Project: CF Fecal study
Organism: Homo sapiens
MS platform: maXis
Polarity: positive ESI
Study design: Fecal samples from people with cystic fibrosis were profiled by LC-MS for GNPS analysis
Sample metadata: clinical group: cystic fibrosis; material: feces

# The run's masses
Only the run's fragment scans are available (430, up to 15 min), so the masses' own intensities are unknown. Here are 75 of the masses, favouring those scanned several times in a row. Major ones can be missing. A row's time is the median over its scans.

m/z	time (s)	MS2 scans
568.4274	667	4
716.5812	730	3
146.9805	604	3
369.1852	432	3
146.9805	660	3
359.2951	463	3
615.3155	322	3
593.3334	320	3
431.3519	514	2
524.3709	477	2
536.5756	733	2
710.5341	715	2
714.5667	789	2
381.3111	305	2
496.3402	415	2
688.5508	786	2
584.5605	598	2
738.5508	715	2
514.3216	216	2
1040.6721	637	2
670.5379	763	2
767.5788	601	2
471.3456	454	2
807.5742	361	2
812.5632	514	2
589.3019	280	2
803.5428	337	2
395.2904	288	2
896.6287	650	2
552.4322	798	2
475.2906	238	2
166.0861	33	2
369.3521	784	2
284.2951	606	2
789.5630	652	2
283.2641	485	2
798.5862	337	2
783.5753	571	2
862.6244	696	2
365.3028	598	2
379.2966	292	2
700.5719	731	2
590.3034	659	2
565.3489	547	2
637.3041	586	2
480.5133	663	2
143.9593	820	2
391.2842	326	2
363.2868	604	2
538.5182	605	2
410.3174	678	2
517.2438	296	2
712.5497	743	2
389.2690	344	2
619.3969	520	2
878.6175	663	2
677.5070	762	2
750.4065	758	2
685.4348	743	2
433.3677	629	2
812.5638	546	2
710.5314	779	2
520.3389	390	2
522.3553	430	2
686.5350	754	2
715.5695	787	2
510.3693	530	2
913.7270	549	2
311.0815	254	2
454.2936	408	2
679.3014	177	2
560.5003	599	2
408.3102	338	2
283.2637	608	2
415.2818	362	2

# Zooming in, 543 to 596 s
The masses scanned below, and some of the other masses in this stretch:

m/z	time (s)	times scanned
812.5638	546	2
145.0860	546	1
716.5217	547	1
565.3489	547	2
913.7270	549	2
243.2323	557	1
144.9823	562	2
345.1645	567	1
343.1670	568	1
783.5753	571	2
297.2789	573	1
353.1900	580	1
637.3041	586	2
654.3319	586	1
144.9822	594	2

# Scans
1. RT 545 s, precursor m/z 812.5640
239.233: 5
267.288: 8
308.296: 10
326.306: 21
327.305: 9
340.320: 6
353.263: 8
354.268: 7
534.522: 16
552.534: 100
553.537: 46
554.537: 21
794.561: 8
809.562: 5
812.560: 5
Likely formula C41H82NO12P ([M+H]+, ion C41H83NO12P+).

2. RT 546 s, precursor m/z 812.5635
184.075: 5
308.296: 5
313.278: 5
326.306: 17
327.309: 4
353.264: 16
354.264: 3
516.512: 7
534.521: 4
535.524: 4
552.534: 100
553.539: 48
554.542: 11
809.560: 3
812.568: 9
Likely formula C41H82NO12P ([M+H]+, ion C41H83NO12P+).

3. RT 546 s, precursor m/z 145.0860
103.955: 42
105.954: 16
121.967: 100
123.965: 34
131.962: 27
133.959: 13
Ion formula probably C7H13O3+. Much of the strong signal is not assigned to this ion.

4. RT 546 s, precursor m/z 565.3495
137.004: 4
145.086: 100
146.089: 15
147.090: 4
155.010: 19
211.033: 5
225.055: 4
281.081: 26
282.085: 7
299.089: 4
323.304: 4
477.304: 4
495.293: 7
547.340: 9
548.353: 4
Likely formula C28H53O9P ([M+H]+, ion C28H54O9P+). Likely class: Glycerophospholipids.

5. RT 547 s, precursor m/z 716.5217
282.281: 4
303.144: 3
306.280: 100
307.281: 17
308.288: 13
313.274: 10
Tentatively LNAPE 16:0/N-18:2, CCCCCC=CCC=CCCCCCCCC(=O)NCCOP(=O)(O)OCC(O)COC(=O)CCCCCCCCCCCCCCC or a related isomer (C39H74NO8P, [M+H]+). Likely class: Glycerophospholipids.

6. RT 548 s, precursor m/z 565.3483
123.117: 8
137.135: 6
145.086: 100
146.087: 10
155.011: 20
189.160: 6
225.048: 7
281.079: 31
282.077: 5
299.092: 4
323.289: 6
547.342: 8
Likely formula C28H53O9P ([M+H]+, ion C28H54O9P+). Likely class: Glycerophospholipids.

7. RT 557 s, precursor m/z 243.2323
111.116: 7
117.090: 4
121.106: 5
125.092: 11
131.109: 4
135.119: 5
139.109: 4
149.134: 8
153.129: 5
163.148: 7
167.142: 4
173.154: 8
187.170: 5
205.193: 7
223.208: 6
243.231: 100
Likely formula C15H30O2 ([M+H]+, ion C15H31O2+).

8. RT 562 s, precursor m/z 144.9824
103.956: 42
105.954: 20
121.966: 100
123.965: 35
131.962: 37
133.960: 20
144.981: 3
Reads as inorganic or metal-containing ion.

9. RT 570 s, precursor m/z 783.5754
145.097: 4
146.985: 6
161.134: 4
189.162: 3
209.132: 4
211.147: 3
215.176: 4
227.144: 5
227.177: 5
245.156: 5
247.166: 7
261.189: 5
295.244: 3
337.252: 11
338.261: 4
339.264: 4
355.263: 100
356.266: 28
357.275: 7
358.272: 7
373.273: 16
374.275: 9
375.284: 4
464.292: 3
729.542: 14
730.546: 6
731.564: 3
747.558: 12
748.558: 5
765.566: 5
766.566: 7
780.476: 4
Tentatively CC(CCC(=O)O)C1CCC2C3C(O)CC4CC(OC(=O)CCC(C)C5CCC6C7C(O)CC8CC(O)CCC8(C)C7CC(O)C56C)CCC4(C)C3CCC12C or a related isomer (C48H78O8, [M+H]+).
Ranked candidates for C48H78O8 [M+H]+:
  CC(CCC(=O)O)C1CCC2C3C(O)CC4CC(OC(=O)CCC(C)C5CCC6C7C(O)CC8CC(O)CCC8(C)C7CC(O)C56C)CCC4(C)C3CCC12C, p=0.24
  CC(CCC(=O)OC1CCC2(C)C(C1)CC(O)C1C2CC(O)C2(C)C(C(C)CCC(=O)O)CCC12)C1CCC2C3CCC4CC(O)CCC4(C)C3CC(O)C12C, p=0.12
  CC(CCC(=O)OC1CCC2(C)C(C1)CC(O)C1C2CC(O)C2(C)C(C(C)CCC(=O)O)CCC12)C1CCC2C3C(O)CC4CC(O)CCC4(C)C3CCC12C, p=0.07
  other, p=0.57

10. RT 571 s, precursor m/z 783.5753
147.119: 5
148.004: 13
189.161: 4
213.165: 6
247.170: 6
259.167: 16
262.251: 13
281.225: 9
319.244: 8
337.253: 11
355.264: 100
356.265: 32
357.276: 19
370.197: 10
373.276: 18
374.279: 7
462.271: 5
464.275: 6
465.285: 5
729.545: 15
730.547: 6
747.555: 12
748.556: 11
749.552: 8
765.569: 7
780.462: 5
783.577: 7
Tentatively CC(CCC(=O)O)C1CCC2C3C(O)CC4CC(OC(=O)CCC(C)C5CCC6C7C(O)CC8CC(O)CCC8(C)C7CC(O)C56C)CCC4(C)C3CCC12C or a related isomer (C48H78O8, [M+H]+).
Ranked candidates for C48H78O8 [M+H]+:
  CC(CCC(=O)O)C1CCC2C3C(O)CC4CC(OC(=O)CCC(C)C5CCC6C7C(O)CC8CC(O)CCC8(C)C7CC(O)C56C)CCC4(C)C3CCC12C, p=0.23
  CC(CCC(=O)OC1CCC2(C)C(C1)CC(O)C1C2CC(O)C2(C)C(C(C)CCC(=O)O)CCC12)C1CCC2C3CCC4CC(O)CCC4(C)C3CC(O)C12C, p=0.12
  CC(CCC(=O)OC1CCC2(C)C(C1)CC(O)C1C2CC(O)C2(C)C(C(C)CCC(=O)O)CCC12)C1CCC2C3C(O)CC4CC(O)CCC4(C)C3CCC12C, p=0.07
  other, p=0.58

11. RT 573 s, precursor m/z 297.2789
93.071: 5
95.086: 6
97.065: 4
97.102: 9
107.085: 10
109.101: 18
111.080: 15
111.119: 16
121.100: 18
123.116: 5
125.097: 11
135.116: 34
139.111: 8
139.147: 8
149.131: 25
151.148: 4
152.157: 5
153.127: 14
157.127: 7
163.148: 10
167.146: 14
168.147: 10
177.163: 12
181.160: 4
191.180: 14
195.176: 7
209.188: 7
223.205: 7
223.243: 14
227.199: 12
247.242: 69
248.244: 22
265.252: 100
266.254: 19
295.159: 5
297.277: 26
Likely the lipid FA 18:1 methyl ester (C19H36O2, [M+H]+). This scan alone may not settle the call.

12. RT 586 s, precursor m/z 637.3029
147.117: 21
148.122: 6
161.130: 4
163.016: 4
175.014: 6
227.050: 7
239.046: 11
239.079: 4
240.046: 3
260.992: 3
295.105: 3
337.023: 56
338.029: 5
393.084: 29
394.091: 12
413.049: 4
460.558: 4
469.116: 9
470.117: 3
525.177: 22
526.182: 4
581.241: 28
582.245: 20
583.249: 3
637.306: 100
Ion formula probably C33H51O8P2+.

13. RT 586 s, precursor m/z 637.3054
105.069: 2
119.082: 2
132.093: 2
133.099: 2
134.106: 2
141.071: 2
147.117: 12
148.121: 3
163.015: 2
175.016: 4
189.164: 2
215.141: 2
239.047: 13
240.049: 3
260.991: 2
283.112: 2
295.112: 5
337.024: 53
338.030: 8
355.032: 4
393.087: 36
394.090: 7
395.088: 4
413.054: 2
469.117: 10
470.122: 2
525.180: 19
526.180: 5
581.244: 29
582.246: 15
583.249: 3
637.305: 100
Ion formula probably C33H51O8P2+.
Ranked candidates for C33H50O8P2 [M+H]+:
  CC(C)(C)c1ccc(OP2(=O)OCC3(CO2)COP(=O)(Oc2ccc(C(C)(C)C)cc2C(C)(C)C)OC3)c(C(C)(C)C)c1, p=0.47
  other, p=0.53

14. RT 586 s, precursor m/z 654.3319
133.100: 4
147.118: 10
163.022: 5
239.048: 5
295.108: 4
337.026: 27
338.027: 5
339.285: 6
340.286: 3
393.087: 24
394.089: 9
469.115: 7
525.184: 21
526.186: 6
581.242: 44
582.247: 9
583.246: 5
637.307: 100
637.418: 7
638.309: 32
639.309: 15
Ion formula probably C33H54NO8P2+. This ion alone may not settle the call.

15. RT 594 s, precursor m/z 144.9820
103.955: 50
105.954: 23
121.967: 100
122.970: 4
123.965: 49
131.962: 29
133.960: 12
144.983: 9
Reads as inorganic or metal-containing ion.

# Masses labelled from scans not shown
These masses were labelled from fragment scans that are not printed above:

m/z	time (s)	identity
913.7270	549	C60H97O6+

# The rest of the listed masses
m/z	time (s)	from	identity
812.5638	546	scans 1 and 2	probably C41H82NO12P [M+H]+
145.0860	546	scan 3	tentatively C7H13O3+ (the spectrum may be mixed)
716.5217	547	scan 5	tentatively LNAPE 16:0/N-18:2 or an isomer, C39H74NO8P [M+H]+
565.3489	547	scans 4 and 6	probably C28H53O9P [M+H]+
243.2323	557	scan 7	probably C15H30O2 [M+H]+
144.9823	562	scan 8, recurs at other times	probably an inorganic or metal-containing ion (perhaps background, or a peak's tail)
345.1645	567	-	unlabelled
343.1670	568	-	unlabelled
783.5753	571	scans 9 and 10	tentatively CC(CCC(=O)O)C1CCC2C3C(O)CC4CC(OC(=O)CCC(C)C5CCC6C7C(O)CC8CC(O)CCC8(C)C7CC(O)C56C)CCC4(C)C3CCC12C or an isomer, C48H78O8 [M+H]+
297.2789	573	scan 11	likely FA 18:1 methyl ester, C19H36O2 [M+H]+
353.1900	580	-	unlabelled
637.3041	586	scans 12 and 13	tentatively C33H51O8P2+
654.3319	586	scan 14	tentatively C33H54NO8P2+
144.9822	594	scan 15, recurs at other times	probably an inorganic or metal-containing ion (perhaps background, or a peak's tail)